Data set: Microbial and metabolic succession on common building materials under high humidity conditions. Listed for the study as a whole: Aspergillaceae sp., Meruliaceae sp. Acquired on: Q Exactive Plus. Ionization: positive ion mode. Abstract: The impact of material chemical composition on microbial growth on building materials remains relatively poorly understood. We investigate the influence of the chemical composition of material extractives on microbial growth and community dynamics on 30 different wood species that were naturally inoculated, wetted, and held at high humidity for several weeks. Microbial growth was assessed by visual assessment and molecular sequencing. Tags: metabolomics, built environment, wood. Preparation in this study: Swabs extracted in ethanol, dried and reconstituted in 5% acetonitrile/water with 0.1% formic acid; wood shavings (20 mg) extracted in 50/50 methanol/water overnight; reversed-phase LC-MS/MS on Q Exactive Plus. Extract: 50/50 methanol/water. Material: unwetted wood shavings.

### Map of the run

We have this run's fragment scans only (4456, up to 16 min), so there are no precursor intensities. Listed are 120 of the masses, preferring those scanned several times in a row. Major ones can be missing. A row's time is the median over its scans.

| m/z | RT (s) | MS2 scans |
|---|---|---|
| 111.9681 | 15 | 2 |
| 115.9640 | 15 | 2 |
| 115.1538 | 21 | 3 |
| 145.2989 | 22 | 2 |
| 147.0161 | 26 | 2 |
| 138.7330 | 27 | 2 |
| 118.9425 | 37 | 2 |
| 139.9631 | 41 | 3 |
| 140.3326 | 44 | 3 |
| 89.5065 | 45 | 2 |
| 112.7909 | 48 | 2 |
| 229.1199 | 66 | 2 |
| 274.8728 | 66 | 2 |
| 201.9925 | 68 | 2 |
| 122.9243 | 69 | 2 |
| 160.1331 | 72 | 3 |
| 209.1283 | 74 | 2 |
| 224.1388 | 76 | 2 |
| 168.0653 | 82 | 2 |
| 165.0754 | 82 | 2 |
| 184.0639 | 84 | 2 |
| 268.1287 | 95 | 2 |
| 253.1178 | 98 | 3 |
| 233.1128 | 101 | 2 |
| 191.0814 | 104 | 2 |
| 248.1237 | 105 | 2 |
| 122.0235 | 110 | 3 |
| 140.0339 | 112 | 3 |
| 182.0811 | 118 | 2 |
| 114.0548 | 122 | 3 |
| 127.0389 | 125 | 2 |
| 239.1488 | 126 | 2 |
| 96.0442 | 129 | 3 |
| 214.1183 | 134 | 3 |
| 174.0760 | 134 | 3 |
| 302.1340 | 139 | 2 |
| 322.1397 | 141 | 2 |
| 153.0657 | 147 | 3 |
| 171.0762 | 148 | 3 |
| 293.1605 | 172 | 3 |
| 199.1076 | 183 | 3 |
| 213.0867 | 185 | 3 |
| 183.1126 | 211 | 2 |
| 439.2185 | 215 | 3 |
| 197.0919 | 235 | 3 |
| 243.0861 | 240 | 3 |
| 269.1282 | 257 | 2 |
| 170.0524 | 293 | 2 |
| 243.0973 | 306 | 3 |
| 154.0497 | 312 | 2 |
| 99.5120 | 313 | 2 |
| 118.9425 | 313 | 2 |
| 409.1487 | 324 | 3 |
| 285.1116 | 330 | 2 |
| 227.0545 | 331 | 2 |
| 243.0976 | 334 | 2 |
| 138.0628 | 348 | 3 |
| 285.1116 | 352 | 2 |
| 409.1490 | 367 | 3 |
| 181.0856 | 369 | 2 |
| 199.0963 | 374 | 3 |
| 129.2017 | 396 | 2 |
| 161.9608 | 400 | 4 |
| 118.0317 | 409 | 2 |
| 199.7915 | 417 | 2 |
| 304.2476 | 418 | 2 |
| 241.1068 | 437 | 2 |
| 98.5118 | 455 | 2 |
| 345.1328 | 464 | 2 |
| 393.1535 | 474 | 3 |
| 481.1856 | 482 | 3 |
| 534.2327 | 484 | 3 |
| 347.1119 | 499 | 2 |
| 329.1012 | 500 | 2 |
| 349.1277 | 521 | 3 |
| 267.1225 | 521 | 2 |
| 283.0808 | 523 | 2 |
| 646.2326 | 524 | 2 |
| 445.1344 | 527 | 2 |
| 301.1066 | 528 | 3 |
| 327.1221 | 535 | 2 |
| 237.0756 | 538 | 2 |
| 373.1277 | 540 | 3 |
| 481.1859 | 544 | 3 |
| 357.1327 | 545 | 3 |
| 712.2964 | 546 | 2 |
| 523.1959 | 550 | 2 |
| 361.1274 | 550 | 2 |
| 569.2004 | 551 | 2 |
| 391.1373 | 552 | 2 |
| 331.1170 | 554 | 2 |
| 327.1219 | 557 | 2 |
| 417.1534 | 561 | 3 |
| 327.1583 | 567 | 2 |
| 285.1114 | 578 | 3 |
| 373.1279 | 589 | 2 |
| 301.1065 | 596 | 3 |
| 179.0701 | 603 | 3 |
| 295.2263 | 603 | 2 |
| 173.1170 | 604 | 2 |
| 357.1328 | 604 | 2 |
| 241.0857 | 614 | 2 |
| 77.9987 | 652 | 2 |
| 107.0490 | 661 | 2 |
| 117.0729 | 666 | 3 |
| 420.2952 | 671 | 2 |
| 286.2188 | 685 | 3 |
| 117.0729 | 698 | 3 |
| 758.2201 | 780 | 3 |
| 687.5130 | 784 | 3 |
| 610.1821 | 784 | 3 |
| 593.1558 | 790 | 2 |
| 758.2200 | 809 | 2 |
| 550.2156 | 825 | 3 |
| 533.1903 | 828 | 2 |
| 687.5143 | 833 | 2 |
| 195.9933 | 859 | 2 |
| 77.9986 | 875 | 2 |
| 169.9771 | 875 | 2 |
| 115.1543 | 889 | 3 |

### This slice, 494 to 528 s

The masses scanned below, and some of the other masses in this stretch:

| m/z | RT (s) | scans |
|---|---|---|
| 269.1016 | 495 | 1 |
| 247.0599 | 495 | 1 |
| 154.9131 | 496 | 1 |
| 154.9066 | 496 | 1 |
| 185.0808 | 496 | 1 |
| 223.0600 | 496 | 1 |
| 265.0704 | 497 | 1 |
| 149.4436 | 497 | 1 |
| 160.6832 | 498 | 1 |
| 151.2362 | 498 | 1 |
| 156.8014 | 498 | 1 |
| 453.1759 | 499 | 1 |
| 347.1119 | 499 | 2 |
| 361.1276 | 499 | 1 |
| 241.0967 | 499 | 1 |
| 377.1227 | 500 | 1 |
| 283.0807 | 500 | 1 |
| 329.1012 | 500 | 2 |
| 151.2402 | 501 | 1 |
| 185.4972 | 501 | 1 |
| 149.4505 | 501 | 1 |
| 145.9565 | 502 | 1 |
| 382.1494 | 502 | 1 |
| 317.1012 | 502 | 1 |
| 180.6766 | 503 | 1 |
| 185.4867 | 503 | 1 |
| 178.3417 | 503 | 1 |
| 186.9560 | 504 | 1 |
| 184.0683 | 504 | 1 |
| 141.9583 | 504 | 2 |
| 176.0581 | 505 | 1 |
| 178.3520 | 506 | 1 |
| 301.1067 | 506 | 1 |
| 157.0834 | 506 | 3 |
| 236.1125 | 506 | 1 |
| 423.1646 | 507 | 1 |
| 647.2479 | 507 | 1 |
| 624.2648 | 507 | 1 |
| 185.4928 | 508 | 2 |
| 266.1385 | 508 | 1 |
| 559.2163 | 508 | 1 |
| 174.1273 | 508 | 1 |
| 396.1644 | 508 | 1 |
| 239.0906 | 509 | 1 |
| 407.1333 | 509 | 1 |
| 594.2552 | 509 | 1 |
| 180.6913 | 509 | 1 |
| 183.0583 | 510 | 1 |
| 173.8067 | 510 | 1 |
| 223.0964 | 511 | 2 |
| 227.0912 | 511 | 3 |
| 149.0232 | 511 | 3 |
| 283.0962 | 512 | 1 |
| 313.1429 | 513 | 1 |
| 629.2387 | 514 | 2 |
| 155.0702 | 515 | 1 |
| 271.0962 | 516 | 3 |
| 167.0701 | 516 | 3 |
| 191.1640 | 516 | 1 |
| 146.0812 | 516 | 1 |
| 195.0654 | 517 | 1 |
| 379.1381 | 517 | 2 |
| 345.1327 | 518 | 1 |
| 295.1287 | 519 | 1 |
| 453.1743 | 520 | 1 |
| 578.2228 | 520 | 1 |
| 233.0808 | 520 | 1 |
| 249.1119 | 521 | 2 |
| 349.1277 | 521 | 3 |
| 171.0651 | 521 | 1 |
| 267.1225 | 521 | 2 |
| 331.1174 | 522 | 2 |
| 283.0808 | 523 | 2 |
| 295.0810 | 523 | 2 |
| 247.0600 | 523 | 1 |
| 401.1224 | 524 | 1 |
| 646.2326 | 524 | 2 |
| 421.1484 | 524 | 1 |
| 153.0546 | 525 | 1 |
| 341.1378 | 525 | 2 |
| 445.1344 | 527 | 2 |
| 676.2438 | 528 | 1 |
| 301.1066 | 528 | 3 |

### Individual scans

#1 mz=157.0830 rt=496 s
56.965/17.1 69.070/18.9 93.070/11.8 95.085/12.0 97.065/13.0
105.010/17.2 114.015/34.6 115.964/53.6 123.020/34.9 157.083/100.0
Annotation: Tentative composition C6H14NaO3+. The call may need more than this one scan. Much of the strong signal is not assigned to this ion.

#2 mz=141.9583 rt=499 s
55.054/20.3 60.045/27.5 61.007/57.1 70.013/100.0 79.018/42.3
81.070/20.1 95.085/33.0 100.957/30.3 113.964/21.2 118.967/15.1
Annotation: Likely iron adduct ion: FeC3H4NO2+. This scan alone may not settle the call.

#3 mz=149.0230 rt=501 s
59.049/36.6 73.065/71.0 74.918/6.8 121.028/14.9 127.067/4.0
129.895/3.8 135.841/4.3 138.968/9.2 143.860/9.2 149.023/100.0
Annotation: Tentative composition C8H5O3+. Possibly formed in the source.

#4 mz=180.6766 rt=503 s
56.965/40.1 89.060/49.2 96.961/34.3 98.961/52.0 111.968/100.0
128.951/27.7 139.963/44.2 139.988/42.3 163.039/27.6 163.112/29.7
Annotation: Formula: undetermined. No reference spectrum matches.

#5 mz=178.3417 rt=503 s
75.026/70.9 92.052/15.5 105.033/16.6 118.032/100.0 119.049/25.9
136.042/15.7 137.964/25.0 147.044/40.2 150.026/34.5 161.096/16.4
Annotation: Formula: undetermined. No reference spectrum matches.

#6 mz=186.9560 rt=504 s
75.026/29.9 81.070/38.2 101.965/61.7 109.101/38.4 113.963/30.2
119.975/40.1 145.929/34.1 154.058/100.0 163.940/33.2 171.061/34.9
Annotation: Reads as inorganic or metal-containing ion. This scan alone may not settle the call.

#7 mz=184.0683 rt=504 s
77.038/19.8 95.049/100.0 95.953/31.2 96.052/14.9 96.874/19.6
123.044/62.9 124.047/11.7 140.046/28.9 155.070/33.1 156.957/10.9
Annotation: [M+H]+ of C9H10O4, probably Syringaldehyde, COc1cc(C=O)cc(OC)c1O. Likely class: Phenols. The selected precursor is its M+1 isotope peak.

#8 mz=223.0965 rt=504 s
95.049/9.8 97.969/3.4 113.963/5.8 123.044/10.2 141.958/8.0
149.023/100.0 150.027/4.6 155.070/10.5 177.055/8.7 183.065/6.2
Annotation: C12H15O4+; most likely C12H14O4 as [M+H]+. No structure assigned.
Peak formulas, by exact mass: 95.049 C6H7O+; 123.044 C7H7O2+; 149.023 C8H5O3+ (C4H10O lost); 155.070 C8H11O3+ (C4H4O lost); 177.055 C10H9O3+ (C2H6O lost); 183.065 C9H11O4+ (C3H4 lost)
Ranked candidates for C12H14O4 [M+H]+: 0.36 Diethyl phthalate, CCOC(=O)c1ccccc1C(=O)OCC; 0.64 not listed

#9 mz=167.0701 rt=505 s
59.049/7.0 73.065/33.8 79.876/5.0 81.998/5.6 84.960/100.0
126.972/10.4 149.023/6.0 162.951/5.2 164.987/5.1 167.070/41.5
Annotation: C9H11O3+; most likely C9H10O3 as [M+H]+. No structure assigned. Much of the strong signal is not assigned to this ion.

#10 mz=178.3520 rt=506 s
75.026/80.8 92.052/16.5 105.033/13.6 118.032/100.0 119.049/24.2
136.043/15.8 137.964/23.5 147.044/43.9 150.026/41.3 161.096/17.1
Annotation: Formula: undetermined. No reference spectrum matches.

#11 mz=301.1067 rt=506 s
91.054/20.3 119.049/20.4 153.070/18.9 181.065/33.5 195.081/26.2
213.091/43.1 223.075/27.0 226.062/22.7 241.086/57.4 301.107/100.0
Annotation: The ion is C17H17O5+.
Peak formulas, by exact mass: 91.054 C7H7+; 119.049 C8H7O+; 153.070 C12H9+; 181.065 C13H9O+; 195.081 C14H11O+; 213.091 C14H13O2+ (C3H4O3 lost); 223.075 C15H11O2+ (C2H6O3 lost); 226.062 C14H10O3+•; 241.086 C15H13O3+ (C2H4O2 lost); 301.107 C17H17O5+ precursor

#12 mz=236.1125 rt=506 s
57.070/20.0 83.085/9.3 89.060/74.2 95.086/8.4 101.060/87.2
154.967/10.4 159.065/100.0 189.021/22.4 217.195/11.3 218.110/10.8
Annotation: C9H18NO6+; most likely C9H14O6 as [M+NH4]+. No structure assigned.
Peak formulas, by exact mass: 57.070 C4H9+; 83.085 C6H11+; 89.060 C4H9O2+; 95.086 C7H11+; 101.060 C5H9O2+; 159.065 C7H11O4+ (C2H7NO2 lost)
Ranked candidates for C9H14O6 [M+NH4]+: 0.11 triacetin, CC(=O)OCC(COC(C)=O)OC(C)=O; 0.07 1,1-diacetyloxypropan-2-yl acetate, CC(=O)OC(C)C(OC(C)=O)OC(C)=O; 0.82 not listed

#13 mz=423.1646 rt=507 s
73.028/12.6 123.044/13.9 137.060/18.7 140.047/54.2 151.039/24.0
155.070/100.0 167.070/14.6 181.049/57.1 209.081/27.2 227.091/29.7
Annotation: C21H27O9+; most likely C21H26O9 as [M+H]+. No structure assigned.
Peak formulas, by exact mass: 73.028 C3H5O2+; 123.044 C7H7O2+; 137.060 C8H9O2+; 140.047 C7H8O3+•; 151.039 C8H7O3+; 155.070 C8H11O3+; 167.070 C9H11O3+; 181.049 C9H9O4+; 209.081 C11H13O4+; 227.091 C11H15O5+
Ranked candidates for C21H26O9 [M+H]+: 0.34 COc1cc(C(O)C(CO)Oc2c(OC)cc(C(=O)CCO)cc2OC)ccc1O; 0.66 not listed

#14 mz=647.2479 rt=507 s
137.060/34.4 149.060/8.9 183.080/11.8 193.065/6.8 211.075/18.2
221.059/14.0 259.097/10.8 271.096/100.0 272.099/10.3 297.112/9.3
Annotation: Ranked ion formulas (unconfirmed): C36H39O11+ 0.22. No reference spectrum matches.

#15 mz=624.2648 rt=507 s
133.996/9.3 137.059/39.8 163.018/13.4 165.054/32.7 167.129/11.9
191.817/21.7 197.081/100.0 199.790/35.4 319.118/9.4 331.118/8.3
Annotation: C30H42NO13+; most likely C30H38O13 as [M+NH4]+. No structure assigned. Likely class: Dibenzylbutane lignans.
Peak formulas, by exact mass: 137.059 C8H9O2+; 165.054 C9H9O3+; 197.081 C10H13O4+; 319.118 C17H19O6+; 331.118 C18H19O6+

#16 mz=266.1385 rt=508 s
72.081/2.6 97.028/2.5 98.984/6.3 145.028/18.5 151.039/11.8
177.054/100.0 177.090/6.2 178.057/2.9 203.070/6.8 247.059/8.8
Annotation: The ion is C14H20NO4+. Likely class: Cinnamic acids and derivatives.
Peak formulas, by exact mass: 145.028 C9H5O2+; 151.039 C8H7O3+; 177.054 C10H9O3+ (C4H11NO lost); 177.090 C11H13O2+ (C3H7NO2 lost); 203.070 C12H11O3+

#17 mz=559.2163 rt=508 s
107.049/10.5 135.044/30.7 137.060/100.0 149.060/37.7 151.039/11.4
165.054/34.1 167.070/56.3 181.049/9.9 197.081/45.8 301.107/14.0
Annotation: The ion is C29H35O11+.
Peak formulas, by exact mass: 107.049 C7H7O+; 135.044 C8H7O2+; 137.060 C8H9O2+; 149.060 C9H9O2+; 151.039 C8H7O3+; 165.054 C9H9O3+; 167.070 C9H11O3+; 181.049 C9H9O4+; 197.081 C10H13O4+; 301.107 C17H17O5+

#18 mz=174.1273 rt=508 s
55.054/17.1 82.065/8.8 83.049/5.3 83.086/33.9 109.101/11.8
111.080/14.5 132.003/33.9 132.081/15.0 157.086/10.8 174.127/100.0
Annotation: The ion is C12H16N+. This scan alone may not settle the call.
Peak formulas, by exact mass: 55.054 C4H7+; 82.065 C5H8N+ (C7H8 lost); 83.086 C6H11+ (C6H5N lost); 109.101 C8H13+ (C4H3N lost); 132.081 C9H10N+ (C3H6 lost); 174.127 C12H16N+ precursor

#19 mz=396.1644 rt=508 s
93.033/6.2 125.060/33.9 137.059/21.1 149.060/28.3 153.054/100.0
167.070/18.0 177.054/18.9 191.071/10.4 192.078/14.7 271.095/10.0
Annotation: C19H26NO8+; most likely C19H22O8 as [M+NH4]+. No structure assigned.
Peak formulas, by exact mass: 93.033 C6H5O+; 125.060 C7H9O2+; 137.059 C8H9O2+; 149.060 C9H9O2+; 153.054 C8H9O3+; 167.070 C9H11O3+; 177.054 C10H9O3+; 191.071 C11H11O3+; 192.078 C11H12O3+•; 271.095 C16H15O4+
Ranked candidates for C19H22O8 [M+NH4]+: 0.10 COc1cc(C(=O)C(CO)Oc2c(OC)cccc2OC)cc(OC)c1O; 0.09 COc1cc(C=O)ccc1OC(CO)C(O)c1cc(OC)c(O)c(OC)c1 (in silico); 0.81 not listed

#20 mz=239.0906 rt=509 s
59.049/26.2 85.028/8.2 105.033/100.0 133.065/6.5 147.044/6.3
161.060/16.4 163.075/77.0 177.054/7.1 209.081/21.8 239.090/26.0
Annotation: Tentative composition C12H15O5+.
Peak formulas, by exact mass: 59.049 C3H7O+; 85.028 C4H5O2+; 105.033 C7H5O+; 133.065 C9H9O+; 147.044 C9H7O2+ (C3H8O3 lost); 161.060 C10H9O2+ (C2H6O3 lost); 163.075 C10H11O2+ (C2H4O3 lost); 177.054 C10H9O3+ (C2H6O2 lost); 209.081 C11H13O4+ (CH2O lost); 239.090 C12H15O5+ precursor

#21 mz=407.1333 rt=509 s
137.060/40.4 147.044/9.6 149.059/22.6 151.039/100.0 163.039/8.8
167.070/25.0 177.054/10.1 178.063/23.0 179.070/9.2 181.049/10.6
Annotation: C20H23O9+; most likely C20H22O9 as [M+H]+. No structure assigned.
Peak formulas, by exact mass: 137.060 C8H9O2+; 147.044 C9H7O2+; 149.059 C9H9O2+; 151.039 C8H7O3+; 163.039 C9H7O3+; 167.070 C9H11O3+; 177.054 C10H9O3+; 178.063 C10H10O3+•; 179.070 C10H11O3+; 181.049 C9H9O4+
Ranked candidates for C20H22O9 [M+H]+: 0.19 COC(=O)C(c1ccc(O)c(OC)c1)C(CO)Oc1ccc(C(=O)O)cc1OC; 0.11 COc1cc(C(=O)C(CO)Oc2c(OC)cc(C(=O)CO)cc2OC)ccc1O (in silico); 0.70 not listed

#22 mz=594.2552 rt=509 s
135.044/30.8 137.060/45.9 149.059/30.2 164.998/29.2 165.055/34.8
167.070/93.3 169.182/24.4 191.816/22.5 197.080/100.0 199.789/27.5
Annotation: Tentative composition C29H40NO12+. This scan alone may not settle the call.
Peak formulas, by exact mass: 135.044 C8H7O2+; 137.060 C8H9O2+; 149.059 C9H9O2+; 165.055 C9H9O3+; 167.070 C9H11O3+; 197.080 C10H13O4+

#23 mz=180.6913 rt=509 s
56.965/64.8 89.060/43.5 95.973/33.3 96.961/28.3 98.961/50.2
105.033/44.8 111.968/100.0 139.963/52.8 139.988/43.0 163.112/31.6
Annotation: Formula: undetermined. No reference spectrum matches.

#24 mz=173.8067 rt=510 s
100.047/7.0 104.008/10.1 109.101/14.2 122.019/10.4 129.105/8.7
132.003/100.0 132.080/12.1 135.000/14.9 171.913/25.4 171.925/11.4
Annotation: Formula: undetermined. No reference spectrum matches.

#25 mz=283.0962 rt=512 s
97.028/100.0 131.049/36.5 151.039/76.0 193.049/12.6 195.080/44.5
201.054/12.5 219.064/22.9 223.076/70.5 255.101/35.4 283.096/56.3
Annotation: The ion is C17H15O4+.
Peak formulas, by exact mass: 97.028 C5H5O2+; 131.049 C9H7O+; 151.039 C8H7O3+; 193.049 C10H9O4+ (C7H6 lost); 195.080 C14H11O+ (C3H4O3 lost); 201.054 C12H9O3+ (C5H6O lost); 219.064 C12H11O4+ (C5H4 lost); 223.076 C15H11O2+ (C2H4O2 lost); 255.101 C16H15O3+ (CO lost); 283.096 C17H15O4+ precursor

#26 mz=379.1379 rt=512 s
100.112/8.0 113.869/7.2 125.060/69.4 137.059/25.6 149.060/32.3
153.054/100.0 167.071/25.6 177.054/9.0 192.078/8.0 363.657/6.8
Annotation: C19H23O8+; most likely C19H22O8 as [M+H]+. No structure assigned.
Peak formulas, by exact mass: 125.060 C7H9O2+; 137.059 C8H9O2+; 149.060 C9H9O2+; 153.054 C8H9O3+; 167.071 C9H11O3+; 177.054 C10H9O3+

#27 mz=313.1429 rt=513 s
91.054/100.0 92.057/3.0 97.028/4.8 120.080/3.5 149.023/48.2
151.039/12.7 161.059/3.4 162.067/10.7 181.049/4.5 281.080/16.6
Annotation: [M+H]+ of C19H20O4: Benzyl butyl phthalate, CCCCOC(=O)c1ccccc1C(=O)OCc1ccccc1, or an isomer much like it. Likely class: Benzene and substituted derivatives.
Peak formulas, by exact mass: 91.054 C7H7+; 97.028 C5H5O2+; 149.023 C8H5O3+; 151.039 C8H7O3+; 162.067 C10H10O2+•; 181.049 C9H9O4+
Ranked candidates for C19H20O4 [M+H]+: 0.46 Benzyl butyl phthalate, CCCCOC(=O)c1ccccc1C(=O)OCc1ccccc1; 0.54 not listed

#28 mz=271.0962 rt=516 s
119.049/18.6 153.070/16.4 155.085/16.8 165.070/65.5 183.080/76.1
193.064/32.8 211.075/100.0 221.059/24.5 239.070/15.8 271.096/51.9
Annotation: The ion is C16H15O4+.
Peak formulas, by exact mass: 119.049 C8H7O+; 153.070 C12H9+; 155.085 C12H11+; 165.070 C13H9+; 183.080 C13H11O+ (C3H4O3 lost); 193.064 C14H9O+ (C2H6O3 lost); 211.075 C14H11O2+ (C2H4O2 lost); 221.059 C15H9O2+; 239.070 C15H11O3+ (CH4O lost); 271.096 C16H15O4+ precursor

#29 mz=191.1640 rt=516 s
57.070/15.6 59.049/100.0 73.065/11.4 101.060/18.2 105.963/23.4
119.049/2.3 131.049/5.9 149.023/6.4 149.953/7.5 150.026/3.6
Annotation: C10H23O3+; most likely C10H22O3 as [M+H]+. No structure assigned. Likely class: Organooxygen compounds.
Peak formulas, by exact mass: 57.070 C4H9+; 59.049 C3H7O+; 73.065 C4H9O+; 101.060 C5H9O2+
Ranked candidates for C10H22O3 [M+H]+: 0.20 1-(1-butoxypropan-2-yloxy)propan-2-ol, CCCCOCC(C)OCC(C)O; 0.04 2-(2-butoxypropoxy)propan-1-ol, CCCCOC(C)COC(C)CO; 0.76 not listed

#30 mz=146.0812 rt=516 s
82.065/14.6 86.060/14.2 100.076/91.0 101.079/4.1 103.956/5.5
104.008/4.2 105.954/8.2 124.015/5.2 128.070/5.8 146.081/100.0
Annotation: C6H12NO3+; most likely C6H11NO3 as [M+H]+. No structure assigned. Likely class: Carboxylic acids and derivatives.
Peak formulas, by exact mass: 82.065 C5H8N+ (CH2O2 + H2O lost); 86.060 C4H8NO+ (C2H4O2 lost); 100.076 C5H10NO+ (CH2O2 lost); 128.070 C6H10NO2+ (H2O lost); 146.081 C6H12NO3+ precursor
Ranked candidates for C6H11NO3 [M+H]+: 0.07 CN1CC(O)CC1C(=O)O; 0.06 O=C(O)C1CCC(O)CN1; 0.87 not listed

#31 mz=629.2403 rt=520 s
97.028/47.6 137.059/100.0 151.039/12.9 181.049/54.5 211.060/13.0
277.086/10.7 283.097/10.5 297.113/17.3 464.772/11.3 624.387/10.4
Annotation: Ranked ion formulas (unconfirmed): C33H41O10S+ 0.13. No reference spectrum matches.

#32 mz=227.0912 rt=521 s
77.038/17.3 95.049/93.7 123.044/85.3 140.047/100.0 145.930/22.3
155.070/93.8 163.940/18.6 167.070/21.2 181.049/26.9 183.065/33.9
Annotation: The ion is C11H15O5+.
Peak formulas, by exact mass: 77.038 C6H5+; 95.049 C6H7O+; 123.044 C7H7O2+; 140.047 C7H8O3+•; 155.070 C8H11O3+ (C3H4O2 lost); 167.070 C9H11O3+ (C2H4O2 lost); 181.049 C9H9O4+ (C2H6O lost); 183.065 C9H11O4+ (C2H4O lost)

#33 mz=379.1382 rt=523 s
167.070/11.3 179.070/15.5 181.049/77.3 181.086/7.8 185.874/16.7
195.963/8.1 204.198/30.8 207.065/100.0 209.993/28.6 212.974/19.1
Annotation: Tentative composition C19H23O8+. The call may need more than this one scan.
Peak formulas, by exact mass: 167.070 C9H11O3+; 179.070 C10H11O3+; 181.049 C9H9O4+; 181.086 C10H13O3+; 207.065 C11H11O4+

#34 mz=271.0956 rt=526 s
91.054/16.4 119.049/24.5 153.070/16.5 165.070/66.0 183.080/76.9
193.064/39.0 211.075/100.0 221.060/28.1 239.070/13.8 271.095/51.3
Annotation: The ion is C16H15O4+. Likely class: Stilbenes.
Peak formulas, by exact mass: 91.054 C7H7+; 119.049 C8H7O+; 153.070 C12H9+; 165.070 C13H9+; 183.080 C13H11O+ (C3H4O3 lost); 193.064 C14H9O+ (C2H6O3 lost); 211.075 C14H11O2+ (C2H4O2 lost); 221.060 C15H9O2+; 239.070 C15H11O3+ (CH4O lost); 271.095 C16H15O4+ precursor

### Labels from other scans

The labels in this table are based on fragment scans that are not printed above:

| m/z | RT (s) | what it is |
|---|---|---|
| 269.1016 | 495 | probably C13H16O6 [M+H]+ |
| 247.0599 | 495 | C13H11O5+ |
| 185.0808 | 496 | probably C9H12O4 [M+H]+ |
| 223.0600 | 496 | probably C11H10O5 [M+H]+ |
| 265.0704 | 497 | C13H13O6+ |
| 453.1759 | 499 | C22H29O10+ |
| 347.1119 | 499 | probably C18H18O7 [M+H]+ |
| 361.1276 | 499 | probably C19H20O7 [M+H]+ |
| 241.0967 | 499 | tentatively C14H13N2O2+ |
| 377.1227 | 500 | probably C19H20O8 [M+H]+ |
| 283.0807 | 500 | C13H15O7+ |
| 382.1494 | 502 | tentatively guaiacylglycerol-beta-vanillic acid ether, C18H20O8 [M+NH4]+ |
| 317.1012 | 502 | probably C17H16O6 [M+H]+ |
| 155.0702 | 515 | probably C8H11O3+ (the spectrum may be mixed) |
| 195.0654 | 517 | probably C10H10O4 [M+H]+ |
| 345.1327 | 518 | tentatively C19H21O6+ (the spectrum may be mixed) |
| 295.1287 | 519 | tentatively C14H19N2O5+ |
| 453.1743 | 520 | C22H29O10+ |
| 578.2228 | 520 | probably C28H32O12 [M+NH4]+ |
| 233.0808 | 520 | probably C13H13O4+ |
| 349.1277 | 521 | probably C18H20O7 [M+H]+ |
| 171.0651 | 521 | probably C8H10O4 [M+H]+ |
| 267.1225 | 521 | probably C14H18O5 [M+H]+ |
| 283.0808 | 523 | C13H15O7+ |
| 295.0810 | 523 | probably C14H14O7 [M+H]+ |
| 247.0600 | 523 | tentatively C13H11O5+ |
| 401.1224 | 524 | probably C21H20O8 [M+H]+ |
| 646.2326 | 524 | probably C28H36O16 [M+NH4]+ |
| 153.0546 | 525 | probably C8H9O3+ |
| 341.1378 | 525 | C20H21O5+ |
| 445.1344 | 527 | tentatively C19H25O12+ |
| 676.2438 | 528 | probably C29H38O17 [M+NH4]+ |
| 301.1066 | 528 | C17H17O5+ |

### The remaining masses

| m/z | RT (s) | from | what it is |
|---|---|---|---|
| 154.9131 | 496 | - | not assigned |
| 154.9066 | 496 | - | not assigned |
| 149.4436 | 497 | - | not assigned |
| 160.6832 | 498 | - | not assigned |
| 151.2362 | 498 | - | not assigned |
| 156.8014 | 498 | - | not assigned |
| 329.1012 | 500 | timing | probably [M+H-2H2O]+ of the molecule that gives 382.1494 (tentatively guaiacylglycerol-beta-vanillic acid ether) |
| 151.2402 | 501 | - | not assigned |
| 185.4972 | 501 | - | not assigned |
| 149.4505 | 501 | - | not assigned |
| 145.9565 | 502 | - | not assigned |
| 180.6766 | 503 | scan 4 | not assigned |
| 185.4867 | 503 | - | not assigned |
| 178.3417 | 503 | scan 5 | not assigned |
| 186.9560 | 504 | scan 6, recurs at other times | probably an inorganic or metal-containing ion (perhaps background, or a peak's tail) |
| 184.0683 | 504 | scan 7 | perhaps an isotope peak of C9H11O4+ |
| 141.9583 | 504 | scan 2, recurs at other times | probably an iron adduct ion (perhaps background, or a peak's tail) |
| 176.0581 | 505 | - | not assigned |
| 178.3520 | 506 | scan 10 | not assigned |
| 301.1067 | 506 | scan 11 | C17H17O5+ |
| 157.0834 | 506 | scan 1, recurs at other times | tentatively C6H14NaO3+ (the spectrum may be mixed) (perhaps background, or a peak's tail) |
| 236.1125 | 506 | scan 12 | probably C9H14O6 [M+NH4]+ |
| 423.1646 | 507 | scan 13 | probably C21H26O9 [M+H]+ |
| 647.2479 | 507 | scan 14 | not assigned |
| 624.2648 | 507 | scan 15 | probably C30H38O13 [M+NH4]+ |
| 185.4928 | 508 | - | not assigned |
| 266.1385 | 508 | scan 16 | C14H20NO4+ |
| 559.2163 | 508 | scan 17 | C29H35O11+ |
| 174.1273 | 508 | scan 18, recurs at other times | probably C12H16N+ (perhaps background, or a peak's tail) |
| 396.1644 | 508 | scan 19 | probably C19H22O8 [M+NH4]+ |
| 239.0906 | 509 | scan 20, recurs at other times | tentatively C12H15O5+ (perhaps background, or a peak's tail) |
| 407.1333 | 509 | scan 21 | probably C20H22O9 [M+H]+ |
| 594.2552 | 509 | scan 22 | tentatively C29H40NO12+ |
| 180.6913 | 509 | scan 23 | not assigned |
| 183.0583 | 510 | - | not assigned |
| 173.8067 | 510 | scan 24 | not assigned |
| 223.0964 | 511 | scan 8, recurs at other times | probably C12H14O4 [M+H]+ (perhaps background, or a peak's tail) |
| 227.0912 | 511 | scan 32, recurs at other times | C11H15O5+ (perhaps background, or a peak's tail) |
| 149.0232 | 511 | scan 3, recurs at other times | tentatively C8H5O3+ (perhaps background, or a peak's tail) |
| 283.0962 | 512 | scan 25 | C17H15O4+ |
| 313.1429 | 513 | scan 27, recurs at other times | Benzyl butyl phthalate or an isomer, C19H20O4 [M+H]+, usually a lab contaminant (perhaps background, or a peak's tail) |
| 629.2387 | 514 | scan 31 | not assigned |
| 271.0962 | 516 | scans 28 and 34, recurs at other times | C16H15O4+ (perhaps background, or a peak's tail) |
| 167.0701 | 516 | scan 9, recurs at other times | probably C9H10O3 [M+H]+ (the spectrum may be mixed) (perhaps background, or a peak's tail) |
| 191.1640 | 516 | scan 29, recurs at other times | probably C10H22O3 [M+H]+ (perhaps background, or a peak's tail) |
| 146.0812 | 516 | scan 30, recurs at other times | probably C6H11NO3 [M+H]+ (perhaps background, or a peak's tail) |
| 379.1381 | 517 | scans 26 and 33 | probably C19H22O8 [M+H]+ |
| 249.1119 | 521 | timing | probably [M+H-H2O]+ of the molecule that gives 267.1225 (C14H18O5) |
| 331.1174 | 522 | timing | probably [M+H-H2O]+ of the molecule that gives 349.1277 (C18H20O7) |
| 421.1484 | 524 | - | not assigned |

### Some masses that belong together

- At 502 s, 2 masses probably come from one molecule, tentatively guaiacylglycerol-beta-vanillic acid ether (C18H20O8): 382.1494 [M+NH4]+ and 329.1012 [M+H-2H2O]+.
- At 521 s, 2 masses probably come from one molecule, C18H20O7: 349.1277 [M+H]+ and 331.1174 [M+H-H2O]+.
- At 521 s, 2 masses probably come from one molecule, C14H18O5: 267.1225 [M+H]+ and 249.1119 [M+H-H2O]+.